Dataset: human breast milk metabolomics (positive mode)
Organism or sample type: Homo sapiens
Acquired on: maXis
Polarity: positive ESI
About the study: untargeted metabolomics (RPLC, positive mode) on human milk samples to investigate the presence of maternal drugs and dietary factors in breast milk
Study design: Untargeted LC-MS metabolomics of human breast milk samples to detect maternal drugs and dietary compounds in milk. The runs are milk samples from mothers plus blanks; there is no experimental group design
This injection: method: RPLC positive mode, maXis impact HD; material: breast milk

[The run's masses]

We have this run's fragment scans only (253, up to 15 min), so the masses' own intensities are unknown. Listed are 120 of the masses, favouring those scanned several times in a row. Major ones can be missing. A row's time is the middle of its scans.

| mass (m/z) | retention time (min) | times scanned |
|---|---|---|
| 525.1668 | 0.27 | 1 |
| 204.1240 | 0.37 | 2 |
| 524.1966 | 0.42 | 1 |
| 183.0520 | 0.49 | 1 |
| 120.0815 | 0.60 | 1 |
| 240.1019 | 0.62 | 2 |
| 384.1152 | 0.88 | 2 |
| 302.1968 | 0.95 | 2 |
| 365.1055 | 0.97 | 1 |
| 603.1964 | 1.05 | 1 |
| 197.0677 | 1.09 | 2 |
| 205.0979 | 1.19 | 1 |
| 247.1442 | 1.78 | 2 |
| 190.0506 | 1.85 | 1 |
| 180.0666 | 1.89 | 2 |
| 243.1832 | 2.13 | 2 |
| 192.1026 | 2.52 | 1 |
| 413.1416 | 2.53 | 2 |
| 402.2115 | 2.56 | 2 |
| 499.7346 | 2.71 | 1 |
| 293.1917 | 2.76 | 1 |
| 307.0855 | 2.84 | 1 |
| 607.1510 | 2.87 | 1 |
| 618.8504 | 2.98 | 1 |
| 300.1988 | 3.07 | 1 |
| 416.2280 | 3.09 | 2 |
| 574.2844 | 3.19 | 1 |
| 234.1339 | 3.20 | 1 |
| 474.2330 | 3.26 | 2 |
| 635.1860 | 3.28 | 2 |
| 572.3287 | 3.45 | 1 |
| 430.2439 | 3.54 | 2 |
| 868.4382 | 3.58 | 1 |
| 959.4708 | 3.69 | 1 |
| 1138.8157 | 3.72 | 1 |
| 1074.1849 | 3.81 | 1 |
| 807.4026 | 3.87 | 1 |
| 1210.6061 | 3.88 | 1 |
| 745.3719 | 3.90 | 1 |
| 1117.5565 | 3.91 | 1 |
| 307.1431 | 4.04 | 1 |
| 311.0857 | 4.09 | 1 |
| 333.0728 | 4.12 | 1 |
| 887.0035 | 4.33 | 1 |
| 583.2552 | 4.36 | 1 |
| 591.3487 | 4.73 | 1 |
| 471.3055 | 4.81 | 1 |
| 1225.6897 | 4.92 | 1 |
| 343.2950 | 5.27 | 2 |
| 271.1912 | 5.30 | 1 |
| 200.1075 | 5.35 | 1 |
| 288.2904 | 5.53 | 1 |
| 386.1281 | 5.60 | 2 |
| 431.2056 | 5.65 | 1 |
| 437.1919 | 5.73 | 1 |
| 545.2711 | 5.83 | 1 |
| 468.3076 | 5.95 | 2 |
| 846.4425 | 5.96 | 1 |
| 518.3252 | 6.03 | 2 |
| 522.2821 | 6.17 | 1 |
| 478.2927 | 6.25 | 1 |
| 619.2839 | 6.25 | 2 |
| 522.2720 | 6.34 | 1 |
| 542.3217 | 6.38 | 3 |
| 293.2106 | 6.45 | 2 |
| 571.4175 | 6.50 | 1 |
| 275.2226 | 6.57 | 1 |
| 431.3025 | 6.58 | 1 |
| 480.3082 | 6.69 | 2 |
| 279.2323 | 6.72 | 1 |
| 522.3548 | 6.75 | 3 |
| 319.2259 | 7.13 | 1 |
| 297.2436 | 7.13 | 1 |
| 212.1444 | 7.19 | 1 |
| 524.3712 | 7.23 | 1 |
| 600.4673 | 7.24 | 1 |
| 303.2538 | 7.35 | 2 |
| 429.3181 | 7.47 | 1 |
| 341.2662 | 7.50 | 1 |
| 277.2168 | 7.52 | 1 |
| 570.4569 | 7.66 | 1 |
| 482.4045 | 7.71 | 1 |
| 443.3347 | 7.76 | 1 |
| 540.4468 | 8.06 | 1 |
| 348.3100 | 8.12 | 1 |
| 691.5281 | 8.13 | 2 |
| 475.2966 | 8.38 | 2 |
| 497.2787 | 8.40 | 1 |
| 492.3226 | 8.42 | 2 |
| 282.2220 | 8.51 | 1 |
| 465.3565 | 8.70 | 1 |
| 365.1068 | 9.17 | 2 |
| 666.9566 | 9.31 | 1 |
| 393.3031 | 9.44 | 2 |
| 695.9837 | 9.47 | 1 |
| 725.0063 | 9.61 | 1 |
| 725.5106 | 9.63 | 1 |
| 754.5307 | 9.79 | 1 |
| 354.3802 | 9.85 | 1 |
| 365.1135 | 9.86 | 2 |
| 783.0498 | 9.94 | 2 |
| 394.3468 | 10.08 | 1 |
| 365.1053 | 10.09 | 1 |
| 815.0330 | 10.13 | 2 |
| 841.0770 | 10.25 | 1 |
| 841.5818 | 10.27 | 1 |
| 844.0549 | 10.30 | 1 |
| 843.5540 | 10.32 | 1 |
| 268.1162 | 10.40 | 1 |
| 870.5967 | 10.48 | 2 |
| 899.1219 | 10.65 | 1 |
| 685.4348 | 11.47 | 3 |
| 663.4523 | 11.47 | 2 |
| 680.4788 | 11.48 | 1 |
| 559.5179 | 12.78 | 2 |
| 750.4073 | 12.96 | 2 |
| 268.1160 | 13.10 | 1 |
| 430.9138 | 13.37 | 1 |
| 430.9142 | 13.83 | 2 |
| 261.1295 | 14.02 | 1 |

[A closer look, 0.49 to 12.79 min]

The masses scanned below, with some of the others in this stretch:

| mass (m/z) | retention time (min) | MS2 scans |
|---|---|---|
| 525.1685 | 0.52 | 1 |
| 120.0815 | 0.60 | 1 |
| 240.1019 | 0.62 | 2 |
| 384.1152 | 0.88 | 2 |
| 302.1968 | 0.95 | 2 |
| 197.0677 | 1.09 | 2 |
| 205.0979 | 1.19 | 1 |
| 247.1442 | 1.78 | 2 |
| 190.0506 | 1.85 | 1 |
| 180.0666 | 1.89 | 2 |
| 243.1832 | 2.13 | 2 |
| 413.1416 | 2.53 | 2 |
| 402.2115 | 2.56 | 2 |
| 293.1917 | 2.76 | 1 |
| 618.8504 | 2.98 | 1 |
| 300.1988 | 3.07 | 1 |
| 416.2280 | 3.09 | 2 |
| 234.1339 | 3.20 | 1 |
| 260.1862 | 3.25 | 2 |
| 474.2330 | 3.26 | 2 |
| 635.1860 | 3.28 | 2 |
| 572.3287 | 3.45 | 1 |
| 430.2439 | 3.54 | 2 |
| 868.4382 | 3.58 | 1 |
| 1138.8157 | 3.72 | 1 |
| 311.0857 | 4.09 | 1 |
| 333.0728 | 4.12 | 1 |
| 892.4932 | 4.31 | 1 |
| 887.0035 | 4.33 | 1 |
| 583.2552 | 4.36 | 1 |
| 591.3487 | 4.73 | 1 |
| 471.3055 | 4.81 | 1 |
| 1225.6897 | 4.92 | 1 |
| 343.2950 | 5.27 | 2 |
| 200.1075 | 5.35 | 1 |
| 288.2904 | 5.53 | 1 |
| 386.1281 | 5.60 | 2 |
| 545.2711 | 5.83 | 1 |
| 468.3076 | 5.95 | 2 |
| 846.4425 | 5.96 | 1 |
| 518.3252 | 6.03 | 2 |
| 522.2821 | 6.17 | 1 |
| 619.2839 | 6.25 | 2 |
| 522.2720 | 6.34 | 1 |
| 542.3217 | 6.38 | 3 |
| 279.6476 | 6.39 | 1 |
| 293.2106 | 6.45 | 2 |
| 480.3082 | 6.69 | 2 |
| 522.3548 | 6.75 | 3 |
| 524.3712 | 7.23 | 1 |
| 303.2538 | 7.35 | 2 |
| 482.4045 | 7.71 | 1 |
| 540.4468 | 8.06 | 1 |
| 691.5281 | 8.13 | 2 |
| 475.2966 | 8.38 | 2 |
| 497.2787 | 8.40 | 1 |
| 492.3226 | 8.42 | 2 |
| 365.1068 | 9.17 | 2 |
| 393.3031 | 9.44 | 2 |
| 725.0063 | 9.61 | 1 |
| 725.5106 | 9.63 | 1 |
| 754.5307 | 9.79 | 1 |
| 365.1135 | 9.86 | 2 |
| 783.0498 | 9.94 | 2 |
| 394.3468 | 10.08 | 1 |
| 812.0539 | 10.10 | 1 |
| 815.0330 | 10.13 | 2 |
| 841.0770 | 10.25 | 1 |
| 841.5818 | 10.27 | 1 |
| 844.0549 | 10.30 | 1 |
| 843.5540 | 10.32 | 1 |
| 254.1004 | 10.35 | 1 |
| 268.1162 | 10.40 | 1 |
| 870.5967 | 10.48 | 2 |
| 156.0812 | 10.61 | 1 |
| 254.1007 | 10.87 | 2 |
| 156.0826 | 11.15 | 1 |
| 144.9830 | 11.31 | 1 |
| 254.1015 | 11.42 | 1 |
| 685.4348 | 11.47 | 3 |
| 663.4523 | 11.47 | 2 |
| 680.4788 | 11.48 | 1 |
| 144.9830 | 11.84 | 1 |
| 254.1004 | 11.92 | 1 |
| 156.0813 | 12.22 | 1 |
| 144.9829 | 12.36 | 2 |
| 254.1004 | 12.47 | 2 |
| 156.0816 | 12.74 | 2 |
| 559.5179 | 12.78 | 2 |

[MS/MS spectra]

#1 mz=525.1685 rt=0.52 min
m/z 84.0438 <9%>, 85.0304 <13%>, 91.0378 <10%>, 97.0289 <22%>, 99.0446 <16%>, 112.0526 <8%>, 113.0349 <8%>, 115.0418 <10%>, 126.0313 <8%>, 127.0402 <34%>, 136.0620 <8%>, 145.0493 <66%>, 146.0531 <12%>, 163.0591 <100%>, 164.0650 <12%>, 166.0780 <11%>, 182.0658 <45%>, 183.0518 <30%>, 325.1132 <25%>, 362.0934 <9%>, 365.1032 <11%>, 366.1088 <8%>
Fragments with one fitting formula: 91.0378 C3H7O3+.

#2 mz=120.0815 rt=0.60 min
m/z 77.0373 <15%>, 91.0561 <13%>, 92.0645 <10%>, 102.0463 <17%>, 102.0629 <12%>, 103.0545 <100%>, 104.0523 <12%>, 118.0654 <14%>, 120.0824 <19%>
Tentative composition C8H10N+. A better scan would help confirm this. Estimated probability 0.88.
Assigned peaks:
120.0824: C8H10N+ precursor
103.0545: C8H7+ (NH3 lost)
91.0561: C7H7+ (CH3N lost)
77.0373: C6H5+ (C2H5N lost)

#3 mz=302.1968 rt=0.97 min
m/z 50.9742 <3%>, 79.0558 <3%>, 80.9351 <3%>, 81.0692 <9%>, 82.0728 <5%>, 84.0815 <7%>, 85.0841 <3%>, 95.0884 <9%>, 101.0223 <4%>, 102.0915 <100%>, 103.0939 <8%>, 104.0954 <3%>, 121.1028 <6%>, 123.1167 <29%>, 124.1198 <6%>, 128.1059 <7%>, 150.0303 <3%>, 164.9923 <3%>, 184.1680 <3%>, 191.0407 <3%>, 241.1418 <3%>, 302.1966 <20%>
Tentatively CC1(C)CC(OC(=O)CCC(=O)O)CC(C)(C)N1CCO (C15H27NO5, [M+H]+). Estimated probability 0.62.
Assigned peaks:
302.1966: C15H28NO5+ precursor
128.1059: C7H14NO+
123.1167: C9H15+
121.1028: C9H13+
102.0915: C5H12NO+
101.0223: C4H5O3+
84.0815: C5H10N+
81.0692: C6H9+
Ranked candidates for C15H27NO5 [M+H]+:
CC1(C)CC(OC(=O)CCC(=O)O)CC(C)(C)N1CCO, p=0.62
CC1(C)CC(O)CC(C)(C)N1CCOC(=O)CCC(=O)O, p=0.05
CCON1C(C)(C)CC(OC(=O)CCC(=O)O)CC1(C)C, p=0.04
CC(O)N1C(C)(C)CC(OC(=O)CCC(=O)O)CC1(C)C, p=0.03
none of these, p=0.26

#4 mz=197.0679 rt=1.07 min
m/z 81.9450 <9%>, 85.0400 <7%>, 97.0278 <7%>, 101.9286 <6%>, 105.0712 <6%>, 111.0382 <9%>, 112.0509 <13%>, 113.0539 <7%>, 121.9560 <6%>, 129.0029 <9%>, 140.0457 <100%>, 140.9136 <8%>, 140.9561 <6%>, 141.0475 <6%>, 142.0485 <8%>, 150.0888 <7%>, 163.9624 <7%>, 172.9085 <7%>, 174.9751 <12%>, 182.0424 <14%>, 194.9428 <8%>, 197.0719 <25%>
Tentatively 1,7-dimethyluric acid, Cn1c(=O)[nH]c2[nH]c(=O)n(C)c2c1=O (C7H8N4O3, [M+H]+). Estimated probability 0.58.
Assigned peaks:
140.0457: C5H6N3O2+ (C2H3NO lost)
112.0509: C4H6N3O+ (C3H3NO2 lost)
97.0278: C5H5O2+
85.0400: C3H5N2O+
Ranked candidates for C7H8N4O3 [M+H]+:
1,7-dimethyluric acid, Cn1c(=O)[nH]c2[nH]c(=O)n(C)c2c1=O, p=0.58
1,9-dimethyluric acid, Cn1c(=O)[nH]c2c([nH]c(=O)n2C)c1=O, p=0.10
none of these, p=0.32

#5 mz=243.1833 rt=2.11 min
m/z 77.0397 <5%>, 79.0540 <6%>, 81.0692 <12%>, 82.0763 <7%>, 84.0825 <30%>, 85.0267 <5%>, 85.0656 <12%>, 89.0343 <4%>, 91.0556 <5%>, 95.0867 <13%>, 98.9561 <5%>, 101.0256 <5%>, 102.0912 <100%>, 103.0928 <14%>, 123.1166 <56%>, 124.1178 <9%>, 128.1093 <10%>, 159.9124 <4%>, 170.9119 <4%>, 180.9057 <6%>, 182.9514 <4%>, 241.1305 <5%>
Fragments with one fitting formula: 95.0867 C7H11+, 84.0825 C5H10N+. Possible markers: 84.0825 (lysine or pipecolate immonium).

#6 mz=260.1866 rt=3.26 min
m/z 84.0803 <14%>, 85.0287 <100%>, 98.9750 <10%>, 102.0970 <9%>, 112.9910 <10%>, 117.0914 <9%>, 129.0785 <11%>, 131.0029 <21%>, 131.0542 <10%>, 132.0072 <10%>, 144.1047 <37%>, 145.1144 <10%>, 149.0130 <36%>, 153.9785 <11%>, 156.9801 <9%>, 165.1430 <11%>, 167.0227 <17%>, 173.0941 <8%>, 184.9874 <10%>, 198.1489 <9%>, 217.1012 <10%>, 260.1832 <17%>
Tentative composition C13H26NO4+. Much of the strong signal is not assigned to this ion.

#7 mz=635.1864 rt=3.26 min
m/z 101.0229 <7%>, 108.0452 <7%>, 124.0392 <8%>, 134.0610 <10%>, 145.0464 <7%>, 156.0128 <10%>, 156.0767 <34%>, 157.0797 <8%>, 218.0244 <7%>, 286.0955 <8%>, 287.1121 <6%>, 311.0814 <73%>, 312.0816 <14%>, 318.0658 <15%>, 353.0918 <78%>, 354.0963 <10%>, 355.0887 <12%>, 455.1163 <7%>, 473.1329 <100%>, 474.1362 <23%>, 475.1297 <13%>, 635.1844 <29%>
[M+H]+ of C24H34N4O14S; probably COc1cc(NS(=O)(=O)c2ccc(NC3OC(CO)C(OC4OC(CO)C(O)C(O)C4O)C(O)C3O)cc2)nc(OC)n1 or a near isomer. Estimated probability 0.73.
Assigned peaks:
635.1844: C24H35N4O14S+ precursor
311.0814: C12H15N4O4S+
156.0767: C6H10N3O2+
134.0610: C8H8NO+
124.0392: C6H6NO2+
108.0452: C6H6NO+
101.0229: C4H5O3+

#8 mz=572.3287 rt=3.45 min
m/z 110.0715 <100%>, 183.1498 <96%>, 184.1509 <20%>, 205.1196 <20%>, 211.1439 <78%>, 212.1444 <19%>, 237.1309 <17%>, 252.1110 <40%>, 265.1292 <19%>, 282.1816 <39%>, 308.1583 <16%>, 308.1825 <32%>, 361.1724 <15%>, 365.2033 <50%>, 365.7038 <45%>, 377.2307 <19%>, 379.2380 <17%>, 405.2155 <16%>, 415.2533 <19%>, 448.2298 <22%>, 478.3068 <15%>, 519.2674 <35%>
Unknown.

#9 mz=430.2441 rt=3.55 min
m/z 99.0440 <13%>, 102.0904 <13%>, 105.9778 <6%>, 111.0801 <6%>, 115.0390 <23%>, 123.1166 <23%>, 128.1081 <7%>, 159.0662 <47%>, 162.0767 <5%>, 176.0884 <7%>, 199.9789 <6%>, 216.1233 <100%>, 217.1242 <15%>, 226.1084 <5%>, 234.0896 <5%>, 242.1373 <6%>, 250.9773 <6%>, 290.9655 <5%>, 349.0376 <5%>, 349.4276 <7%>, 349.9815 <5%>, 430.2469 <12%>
Likely COC(=O)CCC(=O)OCCN1C(C)(C)CC(OC(=O)CCC(=O)OC)CC1(C)C (C21H35NO8, [M+H]+). Estimated probability 0.74.
Assigned peaks:
430.2469: C21H36NO8+ precursor
242.1373: C12H20NO4+
226.1084: C11H16NO4+
216.1233: C10H18NO4+
162.0767: C6H12NO4+
159.0662: C7H11O4+ (piece *CCOC(=O)CCC(=O)OC)
128.1081: C7H14NO+
123.1166: C9H15+
115.0390: C5H7O3+ (piece *C(=O)CCC(=O)OC)
111.0801: C7H11O+
105.9778: CNO5+
102.0904: C5H12NO+
99.0440: C5H7O2+
Ranked candidates for C21H35NO8 [M+H]+:
COC(=O)CCC(=O)OCCN1C(C)(C)CC(OC(=O)CCC(=O)OC)CC1(C)C, p=0.74
none of these, p=0.26

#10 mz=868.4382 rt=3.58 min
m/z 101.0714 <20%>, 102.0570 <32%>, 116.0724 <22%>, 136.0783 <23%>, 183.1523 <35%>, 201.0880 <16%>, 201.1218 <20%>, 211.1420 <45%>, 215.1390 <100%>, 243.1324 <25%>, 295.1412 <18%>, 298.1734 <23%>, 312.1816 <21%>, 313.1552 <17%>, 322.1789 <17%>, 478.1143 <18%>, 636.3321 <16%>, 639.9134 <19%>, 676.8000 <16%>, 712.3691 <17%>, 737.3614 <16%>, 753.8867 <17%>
Fragments with one fitting formula: 116.0724 C5H10NO2+, 101.0714 C4H9N2O+.

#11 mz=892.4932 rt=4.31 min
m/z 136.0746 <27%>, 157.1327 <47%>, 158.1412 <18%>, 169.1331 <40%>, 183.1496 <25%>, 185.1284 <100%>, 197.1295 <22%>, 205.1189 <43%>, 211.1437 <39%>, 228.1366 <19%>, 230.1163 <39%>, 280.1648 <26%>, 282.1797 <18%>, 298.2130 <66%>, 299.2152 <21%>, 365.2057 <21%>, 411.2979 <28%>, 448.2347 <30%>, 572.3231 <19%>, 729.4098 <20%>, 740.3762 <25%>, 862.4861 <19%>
Precursor loses CH2O to 862.4861.

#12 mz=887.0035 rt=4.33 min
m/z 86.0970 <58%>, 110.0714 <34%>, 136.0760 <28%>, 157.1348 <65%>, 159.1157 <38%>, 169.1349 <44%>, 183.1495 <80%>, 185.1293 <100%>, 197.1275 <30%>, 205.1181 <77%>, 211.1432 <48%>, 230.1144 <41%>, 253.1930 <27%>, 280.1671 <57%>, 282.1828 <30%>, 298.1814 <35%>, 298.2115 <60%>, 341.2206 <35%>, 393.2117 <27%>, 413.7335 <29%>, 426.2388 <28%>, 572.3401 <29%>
Fragments with one fitting formula: 86.0970 C5H12N+. Possible markers: 86.0970 (leucine or isoleucine immonium).

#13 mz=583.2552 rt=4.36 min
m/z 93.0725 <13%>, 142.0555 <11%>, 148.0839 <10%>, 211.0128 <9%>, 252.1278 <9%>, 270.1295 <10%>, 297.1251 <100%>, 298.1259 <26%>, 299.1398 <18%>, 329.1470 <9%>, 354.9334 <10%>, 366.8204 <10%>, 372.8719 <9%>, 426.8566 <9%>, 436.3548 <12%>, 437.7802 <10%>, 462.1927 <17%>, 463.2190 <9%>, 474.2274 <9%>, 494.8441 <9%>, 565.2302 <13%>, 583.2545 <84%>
Tentative composition C33H35N4O6+. Estimated probability 0.54.
Assigned peaks:
583.2545: C33H35N4O6+ precursor
474.2274: C29H32NO5+
463.2190: C27H31N2O5+
462.1927: C27H28NO6+
299.1398: C17H19N2O3+
270.1295: C20H16N+

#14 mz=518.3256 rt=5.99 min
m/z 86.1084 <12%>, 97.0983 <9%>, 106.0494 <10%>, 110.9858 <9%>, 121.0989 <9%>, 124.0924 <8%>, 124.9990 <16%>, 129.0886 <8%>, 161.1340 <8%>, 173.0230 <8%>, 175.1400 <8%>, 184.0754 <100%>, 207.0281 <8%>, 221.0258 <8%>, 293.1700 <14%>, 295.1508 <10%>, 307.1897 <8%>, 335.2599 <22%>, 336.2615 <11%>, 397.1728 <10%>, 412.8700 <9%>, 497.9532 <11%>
Tentative composition C26H49NO7P+. Estimated probability 0.68. Likely class: Glycerophospholipids.
Assigned peaks:
335.2599: C21H35O3+
307.1897: C18H27O4+
161.1340: C12H17+
124.9990: C2H6O4P+
110.9858: CH4O4P+
106.0494: C3H8NO3+

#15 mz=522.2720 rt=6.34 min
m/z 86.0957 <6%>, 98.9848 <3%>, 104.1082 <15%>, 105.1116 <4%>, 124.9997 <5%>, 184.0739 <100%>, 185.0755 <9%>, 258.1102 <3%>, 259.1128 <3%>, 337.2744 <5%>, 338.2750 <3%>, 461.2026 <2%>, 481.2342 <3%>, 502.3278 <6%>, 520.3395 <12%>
Fragments with one fitting formula: 104.1082 C5H14NO+, 86.0957 C5H12N+. Possible markers: 104.1082 (choline).

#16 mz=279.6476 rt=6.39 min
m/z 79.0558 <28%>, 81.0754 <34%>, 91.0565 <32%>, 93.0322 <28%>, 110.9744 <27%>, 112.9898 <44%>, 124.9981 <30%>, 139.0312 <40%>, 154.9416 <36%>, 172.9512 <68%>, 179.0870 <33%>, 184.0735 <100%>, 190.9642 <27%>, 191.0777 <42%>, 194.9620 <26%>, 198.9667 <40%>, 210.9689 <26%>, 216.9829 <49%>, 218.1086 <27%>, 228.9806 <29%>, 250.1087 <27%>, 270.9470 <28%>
Fragments with one fitting formula: 79.0558 C6H7+.

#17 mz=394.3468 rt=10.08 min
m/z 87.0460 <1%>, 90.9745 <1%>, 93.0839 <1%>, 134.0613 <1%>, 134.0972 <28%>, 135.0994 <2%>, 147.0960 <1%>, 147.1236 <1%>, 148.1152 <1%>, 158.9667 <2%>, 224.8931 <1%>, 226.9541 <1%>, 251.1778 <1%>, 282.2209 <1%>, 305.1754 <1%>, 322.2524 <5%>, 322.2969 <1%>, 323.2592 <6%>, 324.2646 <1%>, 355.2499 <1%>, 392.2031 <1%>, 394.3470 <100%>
C28H44N+; most likely C28H43N as [M+H]+. No structure assigned. A better scan would help confirm this. Estimated probability 0.92.
Assigned peaks:
394.3470: C28H44N+ precursor
322.2524: C23H32N+ (C5H12 lost)
134.0972: C9H12N+

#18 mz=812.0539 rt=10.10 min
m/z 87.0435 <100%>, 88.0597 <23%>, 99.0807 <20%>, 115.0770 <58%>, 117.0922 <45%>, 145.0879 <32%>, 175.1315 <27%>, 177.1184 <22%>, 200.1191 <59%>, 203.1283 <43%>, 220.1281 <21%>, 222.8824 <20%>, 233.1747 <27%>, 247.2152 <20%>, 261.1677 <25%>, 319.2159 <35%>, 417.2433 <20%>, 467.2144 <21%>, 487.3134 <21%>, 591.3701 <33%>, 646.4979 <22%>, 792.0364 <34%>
Fragments with one fitting formula: 115.0770 C6H11O2+, 87.0435 C4H7O2+.

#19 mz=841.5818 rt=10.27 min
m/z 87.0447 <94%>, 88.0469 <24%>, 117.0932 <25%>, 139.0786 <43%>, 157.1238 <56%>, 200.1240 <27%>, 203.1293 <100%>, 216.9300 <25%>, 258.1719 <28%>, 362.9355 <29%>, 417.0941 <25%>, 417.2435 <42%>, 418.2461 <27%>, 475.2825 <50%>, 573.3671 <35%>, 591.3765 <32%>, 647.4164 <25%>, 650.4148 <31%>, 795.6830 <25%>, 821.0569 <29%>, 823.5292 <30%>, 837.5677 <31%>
Fragments with one fitting formula: 157.1238 C9H17O2+, 87.0447 C4H7O2+.

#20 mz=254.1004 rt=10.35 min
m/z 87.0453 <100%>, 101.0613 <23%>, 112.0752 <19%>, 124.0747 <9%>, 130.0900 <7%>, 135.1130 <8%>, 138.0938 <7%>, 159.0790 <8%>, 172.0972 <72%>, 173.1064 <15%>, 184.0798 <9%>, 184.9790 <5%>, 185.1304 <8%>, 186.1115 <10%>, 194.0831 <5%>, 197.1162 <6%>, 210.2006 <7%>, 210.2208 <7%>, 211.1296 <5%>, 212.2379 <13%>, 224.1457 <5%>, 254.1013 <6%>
Tentatively 2-[acetyl(2-acetyloxyethyl)amino]ethyl acetate, CC(=O)OCCN(CCOC(C)=O)C(C)=O or a related isomer (C10H17NO5, [M+Na]+). Estimated probability 0.50.
Assigned peaks:
254.1013: C10H17NNaO5+ precursor
194.0831: C10H12NO3+
172.0972: C8H14NO3+ (C2H3NaO2 lost)
159.0790: C9H12NaO+ (CH5NO4 lost)
101.0613: C5H9O2+
87.0453: C4H7O2+
Ranked candidates for C10H17NO5 [M+Na]+:
2-[acetyl(2-acetyloxyethyl)amino]ethyl acetate, CC(=O)OCCN(CCOC(C)=O)C(C)=O, p=0.36
none of these, p=0.64

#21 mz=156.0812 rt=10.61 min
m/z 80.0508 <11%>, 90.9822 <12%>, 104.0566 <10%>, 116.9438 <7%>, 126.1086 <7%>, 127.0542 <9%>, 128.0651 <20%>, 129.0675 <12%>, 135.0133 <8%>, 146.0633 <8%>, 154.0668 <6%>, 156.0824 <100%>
The ion is C11H10N+. A better scan would help confirm this.

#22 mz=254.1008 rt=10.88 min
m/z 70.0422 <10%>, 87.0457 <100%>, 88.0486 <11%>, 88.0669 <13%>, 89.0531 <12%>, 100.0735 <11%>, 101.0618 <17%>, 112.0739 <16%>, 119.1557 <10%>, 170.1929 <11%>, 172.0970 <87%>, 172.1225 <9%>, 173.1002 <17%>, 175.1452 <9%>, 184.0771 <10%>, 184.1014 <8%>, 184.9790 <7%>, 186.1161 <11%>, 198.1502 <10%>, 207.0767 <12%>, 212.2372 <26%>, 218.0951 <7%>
C10H17NNaO5+; most likely C10H17NO5 as [M+Na]+. No structure assigned. Estimated probability 0.75. Likely class: Carboxylic acids and derivatives. A better scan would help confirm this.
Assigned peaks:
172.0970: C8H14NO3+ (C2H3NaO2 lost)
112.0739: C4H11NNaO+
87.0457: C4H7O2+
Ranked candidates for C10H17NO5 [M+Na]+:
2-[acetyl(2-acetyloxyethyl)amino]ethyl acetate, CC(=O)OCCN(CCOC(C)=O)C(C)=O, p=0.37
none of these, p=0.63

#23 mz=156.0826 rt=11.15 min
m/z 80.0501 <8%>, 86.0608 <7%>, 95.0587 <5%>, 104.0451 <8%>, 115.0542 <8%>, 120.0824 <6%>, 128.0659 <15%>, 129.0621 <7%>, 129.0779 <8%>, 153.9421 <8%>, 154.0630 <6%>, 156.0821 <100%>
Tentative composition C11H10N+. A better scan would help confirm this.

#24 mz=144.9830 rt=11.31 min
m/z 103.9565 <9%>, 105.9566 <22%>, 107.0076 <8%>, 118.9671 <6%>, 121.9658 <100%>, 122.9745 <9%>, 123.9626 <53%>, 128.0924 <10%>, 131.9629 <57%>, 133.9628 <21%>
Reads as inorganic or metal-containing ion. Estimated probability 0.80.

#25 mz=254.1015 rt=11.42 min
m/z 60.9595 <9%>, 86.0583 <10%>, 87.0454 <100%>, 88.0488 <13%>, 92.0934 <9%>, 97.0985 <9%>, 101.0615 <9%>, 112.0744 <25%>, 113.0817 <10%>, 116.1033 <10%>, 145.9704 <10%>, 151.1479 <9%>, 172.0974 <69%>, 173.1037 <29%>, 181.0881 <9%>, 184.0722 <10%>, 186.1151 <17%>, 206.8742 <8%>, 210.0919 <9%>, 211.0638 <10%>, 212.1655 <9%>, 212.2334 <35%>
Tentative composition C10H17NNaO5+. Estimated probability 0.79. Likely class: Carboxylic acids and derivatives. A better scan would help confirm this.
Assigned peaks:
181.0881: C10H13O3+
172.0974: C8H14NO3+ (C2H3NaO2 lost)
101.0615: C5H9O2+
87.0454: C4H7O2+

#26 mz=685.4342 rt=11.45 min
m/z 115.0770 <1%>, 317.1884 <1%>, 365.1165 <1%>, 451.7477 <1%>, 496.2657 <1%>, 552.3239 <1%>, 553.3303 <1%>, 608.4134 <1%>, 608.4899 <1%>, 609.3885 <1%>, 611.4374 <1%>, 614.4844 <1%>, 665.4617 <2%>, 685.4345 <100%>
Tentative composition C42H63NaO4P+. This ion alone may not settle the call.

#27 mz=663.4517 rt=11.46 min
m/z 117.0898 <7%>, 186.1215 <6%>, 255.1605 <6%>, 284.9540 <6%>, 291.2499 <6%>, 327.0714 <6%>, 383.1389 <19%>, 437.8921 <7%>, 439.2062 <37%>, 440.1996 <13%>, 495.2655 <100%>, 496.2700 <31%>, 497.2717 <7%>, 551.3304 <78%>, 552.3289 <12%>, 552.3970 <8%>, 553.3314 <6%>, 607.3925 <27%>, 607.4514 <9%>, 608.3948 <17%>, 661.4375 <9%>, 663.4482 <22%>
C42H63O4P, [M+H]+: Tris(2,4-di-tert-butylphenyl)phosphate or an isomer (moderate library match). c1c(C(C)(C)C)ccc(OP(=O)(Oc2ccc(C(C)(C)C)cc2C(C)(C)C)Oc2ccc(C(C)(C)C)cc2C(C)(C)C)c1C(C)(C)C. Class: Organic acids and derivatives / Organic phosphoric acids and derivatives.
Assigned peaks:
663.4482: C42H64O4P+ precursor
607.3925: C38H56O4P+ (C4H8 lost)
551.3304: C34H48O4P+
495.2655: C30H40O4P+
439.2062: C26H32O4P+
383.1389: C22H24O4P+

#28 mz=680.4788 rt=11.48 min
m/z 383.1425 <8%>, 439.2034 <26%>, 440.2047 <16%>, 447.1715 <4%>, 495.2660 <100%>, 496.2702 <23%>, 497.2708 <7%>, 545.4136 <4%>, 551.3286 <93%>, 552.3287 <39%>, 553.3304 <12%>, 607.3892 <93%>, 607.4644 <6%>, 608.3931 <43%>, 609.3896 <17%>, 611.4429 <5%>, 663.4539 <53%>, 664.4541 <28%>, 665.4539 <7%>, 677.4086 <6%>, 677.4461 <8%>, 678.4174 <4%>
Appears at about the same time as scan 27, and together they fit one molecule, C42H63O4P, as [M+H]+ there and [M+NH4]+ here. So this ion is probably C42H67NO4P+.
Assigned peaks:
664.4541: C41H63NO4P+ (CH4 lost)
663.4539: C42H64O4P+ (NH3 lost)
607.3892: C38H56O4P+ (C4H11N lost)
552.3287: C33H47NO4P+
551.3286: C34H48O4P+
495.2660: C30H40O4P+
439.2034: C26H32O4P+
383.1425: C22H24O4P+

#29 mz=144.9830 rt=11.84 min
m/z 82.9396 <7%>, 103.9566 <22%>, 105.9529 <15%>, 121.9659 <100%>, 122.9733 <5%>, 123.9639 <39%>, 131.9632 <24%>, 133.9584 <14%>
Reads as inorganic or metal-containing ion. Estimated probability 0.80.

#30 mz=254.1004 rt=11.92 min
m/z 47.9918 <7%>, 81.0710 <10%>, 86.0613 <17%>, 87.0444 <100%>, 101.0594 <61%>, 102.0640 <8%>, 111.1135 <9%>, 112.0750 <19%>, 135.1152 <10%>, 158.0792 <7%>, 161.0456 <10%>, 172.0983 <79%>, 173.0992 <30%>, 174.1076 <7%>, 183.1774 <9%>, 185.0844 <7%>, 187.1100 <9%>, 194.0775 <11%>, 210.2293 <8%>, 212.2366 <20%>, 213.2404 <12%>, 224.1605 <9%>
C10H17NNaO5+; most likely C10H17NO5 as [M+Na]+. No structure assigned. Estimated probability 0.75. Likely class: Carboxylic acids and derivatives. A better scan would help confirm this.
Assigned peaks:
194.0775: C8H13NNaO3+ (C2H4O2 lost)
172.0983: C8H14NO3+ (C2H3NaO2 lost)
161.0456: C6H9O5+ (C4H8NNa lost)
158.0792: C5H13NNaO3+ (C5H4O2 lost)
101.0594: C5H9O2+
87.0444: C4H7O2+
86.0613: C4H8NO+
81.0710: C6H9+
Ranked candidates for C10H17NO5 [M+Na]+:
2-[acetyl(2-acetyloxyethyl)amino]ethyl acetate, CC(=O)OCCN(CCOC(C)=O)C(C)=O, p=0.37
none of these, p=0.63

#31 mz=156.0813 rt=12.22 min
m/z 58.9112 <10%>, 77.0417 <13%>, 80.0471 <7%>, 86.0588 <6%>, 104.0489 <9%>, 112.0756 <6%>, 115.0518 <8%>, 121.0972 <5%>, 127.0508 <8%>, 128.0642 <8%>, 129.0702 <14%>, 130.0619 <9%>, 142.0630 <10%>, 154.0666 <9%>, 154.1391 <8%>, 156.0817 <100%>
Tentative composition C11H10N+.

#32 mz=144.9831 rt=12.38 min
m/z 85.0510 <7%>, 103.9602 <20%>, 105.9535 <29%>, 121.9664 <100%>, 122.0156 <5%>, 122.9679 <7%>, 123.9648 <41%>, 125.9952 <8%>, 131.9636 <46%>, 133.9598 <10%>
Reads as inorganic or metal-containing ion. Estimated probability 0.80.

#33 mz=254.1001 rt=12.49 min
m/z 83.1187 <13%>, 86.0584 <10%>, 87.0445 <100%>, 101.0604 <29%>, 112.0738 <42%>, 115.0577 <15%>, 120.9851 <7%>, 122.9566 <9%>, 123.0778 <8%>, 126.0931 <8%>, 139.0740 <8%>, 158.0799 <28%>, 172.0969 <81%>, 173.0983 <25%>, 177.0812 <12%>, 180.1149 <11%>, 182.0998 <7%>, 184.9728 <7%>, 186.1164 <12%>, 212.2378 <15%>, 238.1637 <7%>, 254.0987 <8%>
Tentatively 2-[acetyl(2-acetyloxyethyl)amino]ethyl acetate, CC(=O)OCCN(CCOC(C)=O)C(C)=O (C10H17NO5, [M+Na]+). A better scan would help confirm this. Estimated probability 0.59.
Assigned peaks:
254.0987: C10H17NNaO5+ precursor
172.0969: C8H14NO3+ (C2H3NaO2 lost)
126.0931: C7H12NO+
123.0778: C6H12NaO+
112.0738: C4H11NNaO+
101.0604: C5H9O2+
87.0445: C4H7O2+
Ranked candidates for C10H17NO5 [M+Na]+:
2-[acetyl(2-acetyloxyethyl)amino]ethyl acetate, CC(=O)OCCN(CCOC(C)=O)C(C)=O, p=0.59
none of these, p=0.41

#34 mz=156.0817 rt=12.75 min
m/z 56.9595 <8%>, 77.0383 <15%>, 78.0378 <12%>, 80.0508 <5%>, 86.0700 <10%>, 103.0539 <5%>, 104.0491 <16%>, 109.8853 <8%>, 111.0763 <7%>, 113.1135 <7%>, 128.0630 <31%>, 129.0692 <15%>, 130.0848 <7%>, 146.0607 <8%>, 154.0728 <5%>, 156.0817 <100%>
C11H10N+; most likely C11H9N as [M+H]+. No structure assigned. Estimated probability 0.71.
Assigned peaks:
156.0817: C11H10N+ precursor
104.0491: C7H6N+ (C4H4 lost)
103.0539: C8H7+ (C3H3N lost)
80.0508: C5H6N+ (C6H4 lost)
77.0383: C6H5+ (C5H5N lost)
Ranked candidates for C11H9N [M+H]+:
4-phenylpyridine, c1ccc(-c2ccncc2)cc1, p=0.22
2-Phenylpyridine, c1ccc(-c2ccccn2)cc1, p=0.10
4-phenylpenta-2,4-dienenitrile, C=C(C=CC#N)c1ccccc1, p=0.04
none of these, p=0.64

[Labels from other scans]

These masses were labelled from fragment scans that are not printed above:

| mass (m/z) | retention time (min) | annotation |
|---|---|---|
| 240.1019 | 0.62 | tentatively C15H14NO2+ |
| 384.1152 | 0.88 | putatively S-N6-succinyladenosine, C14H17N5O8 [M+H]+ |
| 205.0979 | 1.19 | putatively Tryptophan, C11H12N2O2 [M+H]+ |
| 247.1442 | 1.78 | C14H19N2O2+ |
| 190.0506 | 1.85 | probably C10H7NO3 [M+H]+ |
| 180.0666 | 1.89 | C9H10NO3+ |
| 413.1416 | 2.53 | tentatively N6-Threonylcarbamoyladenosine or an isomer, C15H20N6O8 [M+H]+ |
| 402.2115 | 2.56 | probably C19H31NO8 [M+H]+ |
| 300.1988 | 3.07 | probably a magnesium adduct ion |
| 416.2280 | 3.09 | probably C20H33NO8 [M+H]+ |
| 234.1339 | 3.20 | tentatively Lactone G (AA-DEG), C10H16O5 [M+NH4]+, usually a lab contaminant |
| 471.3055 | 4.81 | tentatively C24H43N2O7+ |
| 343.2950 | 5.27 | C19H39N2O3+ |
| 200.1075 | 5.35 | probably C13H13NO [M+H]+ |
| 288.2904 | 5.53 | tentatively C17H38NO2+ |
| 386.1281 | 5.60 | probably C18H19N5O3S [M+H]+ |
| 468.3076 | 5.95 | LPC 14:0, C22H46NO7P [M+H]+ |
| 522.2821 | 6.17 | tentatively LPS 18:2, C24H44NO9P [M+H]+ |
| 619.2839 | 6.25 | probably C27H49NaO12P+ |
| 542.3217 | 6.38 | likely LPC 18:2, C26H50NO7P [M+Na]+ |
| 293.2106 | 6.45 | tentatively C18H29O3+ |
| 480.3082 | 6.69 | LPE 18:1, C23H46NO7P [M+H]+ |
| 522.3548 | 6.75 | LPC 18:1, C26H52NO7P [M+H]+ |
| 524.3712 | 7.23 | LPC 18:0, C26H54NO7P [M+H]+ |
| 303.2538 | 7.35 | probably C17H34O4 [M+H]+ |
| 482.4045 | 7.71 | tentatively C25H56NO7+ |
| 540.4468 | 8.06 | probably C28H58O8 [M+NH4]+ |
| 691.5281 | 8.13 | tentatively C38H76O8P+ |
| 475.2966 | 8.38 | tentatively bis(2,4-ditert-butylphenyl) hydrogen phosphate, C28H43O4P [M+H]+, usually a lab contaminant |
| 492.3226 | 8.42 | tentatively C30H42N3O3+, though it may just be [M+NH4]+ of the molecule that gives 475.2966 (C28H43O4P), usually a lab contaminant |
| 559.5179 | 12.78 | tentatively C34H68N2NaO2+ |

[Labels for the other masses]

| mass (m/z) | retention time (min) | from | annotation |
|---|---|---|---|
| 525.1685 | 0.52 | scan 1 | unknown |
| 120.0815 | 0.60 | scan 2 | tentatively C8H10N+ |
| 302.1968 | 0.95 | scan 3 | tentatively CC1(C)CC(OC(=O)CCC(=O)O)CC(C)(C)N1CCO, C15H27NO5 [M+H]+, usually a lab contaminant |
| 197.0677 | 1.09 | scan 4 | tentatively 1,7-dimethyluric acid, C7H8N4O3 [M+H]+ |
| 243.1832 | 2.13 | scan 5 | unknown |
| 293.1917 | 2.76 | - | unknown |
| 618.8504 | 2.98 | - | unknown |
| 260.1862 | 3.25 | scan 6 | tentatively C13H26NO4+ (the spectrum may be mixed) |
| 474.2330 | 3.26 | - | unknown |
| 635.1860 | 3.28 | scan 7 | likely COc1cc(NS(=O)(=O)c2ccc(NC3OC(CO)C(OC4OC(CO)C(O)C(O)C4O)C(O)C3O)cc2)nc(OC)n1 or an isomer, C24H34N4O14S [M+H]+ |
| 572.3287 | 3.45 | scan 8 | unknown |
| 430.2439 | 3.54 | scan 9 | likely COC(=O)CCC(=O)OCCN1C(C)(C)CC(OC(=O)CCC(=O)OC)CC1(C)C, C21H35NO8 [M+H]+, usually a lab contaminant |
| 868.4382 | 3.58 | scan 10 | unknown |
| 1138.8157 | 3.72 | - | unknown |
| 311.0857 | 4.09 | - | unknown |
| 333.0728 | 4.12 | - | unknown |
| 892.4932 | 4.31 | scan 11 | unknown |
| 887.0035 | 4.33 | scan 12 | unknown |
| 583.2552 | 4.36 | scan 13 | tentatively C33H35N4O6+ |
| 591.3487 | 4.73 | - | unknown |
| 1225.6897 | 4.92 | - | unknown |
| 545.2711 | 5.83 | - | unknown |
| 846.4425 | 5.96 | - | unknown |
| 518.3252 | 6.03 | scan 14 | tentatively C26H49NO7P+ |
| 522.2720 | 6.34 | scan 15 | unknown |
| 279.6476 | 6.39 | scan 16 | unknown |
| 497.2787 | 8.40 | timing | probably [M+Na]+ of the molecule that gives 475.2966 (C28H43O4P), usually a lab contaminant |
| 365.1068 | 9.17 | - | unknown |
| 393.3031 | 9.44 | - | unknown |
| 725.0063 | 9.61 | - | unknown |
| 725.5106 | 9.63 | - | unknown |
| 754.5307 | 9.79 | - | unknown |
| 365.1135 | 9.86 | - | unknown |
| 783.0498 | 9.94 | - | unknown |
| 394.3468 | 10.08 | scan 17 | probably C28H43N [M+H]+ |
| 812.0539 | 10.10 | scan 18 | unknown |
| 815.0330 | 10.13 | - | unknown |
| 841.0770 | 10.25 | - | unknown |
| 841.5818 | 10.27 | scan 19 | unknown |
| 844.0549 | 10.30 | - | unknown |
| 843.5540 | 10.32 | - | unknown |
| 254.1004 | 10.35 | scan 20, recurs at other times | tentatively 2-[acetyl(2-acetyloxyethyl)amino]ethyl acetate or an isomer, C10H17NO5 [M+Na]+, usually a lab contaminant (perhaps background, or a peak's tail) |
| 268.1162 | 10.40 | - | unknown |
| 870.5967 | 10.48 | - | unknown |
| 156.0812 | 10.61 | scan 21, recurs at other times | probably C11H10N+ (perhaps background, or a peak's tail) |
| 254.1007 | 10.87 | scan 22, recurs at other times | probably C10H17NO5 [M+Na]+ (perhaps background, or a peak's tail) |
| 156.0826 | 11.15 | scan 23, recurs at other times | tentatively C11H10N+ (perhaps background, or a peak's tail) |
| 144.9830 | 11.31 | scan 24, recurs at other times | probably an inorganic or metal-containing ion (perhaps background, or a peak's tail) |
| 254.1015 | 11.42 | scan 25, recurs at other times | tentatively C10H17NNaO5+ (perhaps background, or a peak's tail) |
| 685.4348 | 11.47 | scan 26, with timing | probably [M+Na]+ of the molecule that gives 663.4523 (tentatively Tris(2,4-di-tert-butylphenyl)phosphate or an isomer), usually a lab contaminant |
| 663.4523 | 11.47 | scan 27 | tentatively Tris(2,4-di-tert-butylphenyl)phosphate or an isomer, C42H63O4P [M+H]+, usually a lab contaminant |
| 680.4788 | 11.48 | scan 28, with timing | probably [M+NH4]+ of the molecule that gives 663.4523 (tentatively Tris(2,4-di-tert-butylphenyl)phosphate or an isomer), usually a lab contaminant |
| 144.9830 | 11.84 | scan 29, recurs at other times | probably an inorganic or metal-containing ion (perhaps background, or a peak's tail) |
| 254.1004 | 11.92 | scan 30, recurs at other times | probably C10H17NO5 [M+Na]+ (perhaps background, or a peak's tail) |
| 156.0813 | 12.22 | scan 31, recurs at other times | tentatively C11H10N+ (perhaps background, or a peak's tail) |
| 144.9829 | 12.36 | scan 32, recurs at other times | probably an inorganic or metal-containing ion (perhaps background, or a peak's tail) |
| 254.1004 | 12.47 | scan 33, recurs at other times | tentatively 2-[acetyl(2-acetyloxyethyl)amino]ethyl acetate, C10H17NO5 [M+Na]+, usually a lab contaminant (perhaps background, or a peak's tail) |
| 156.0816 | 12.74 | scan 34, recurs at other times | probably C11H9N [M+H]+ (perhaps background, or a peak's tail) |

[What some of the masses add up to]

- At 8.38 min, 2 masses probably come from one molecule, tentatively bis(2,4-ditert-butylphenyl) hydrogen phosphate (C28H43O4P), usually a lab contaminant: 475.2966 [M+H]+ and 497.2787 [M+Na]+.
- At 11.47 min, 3 masses probably come from one molecule, tentatively Tris(2,4-di-tert-butylphenyl)phosphate or an isomer (C42H63O4P), usually a lab contaminant: 663.4523 [M+H]+, 685.4348 [M+Na]+ and 680.4788 [M+NH4]+.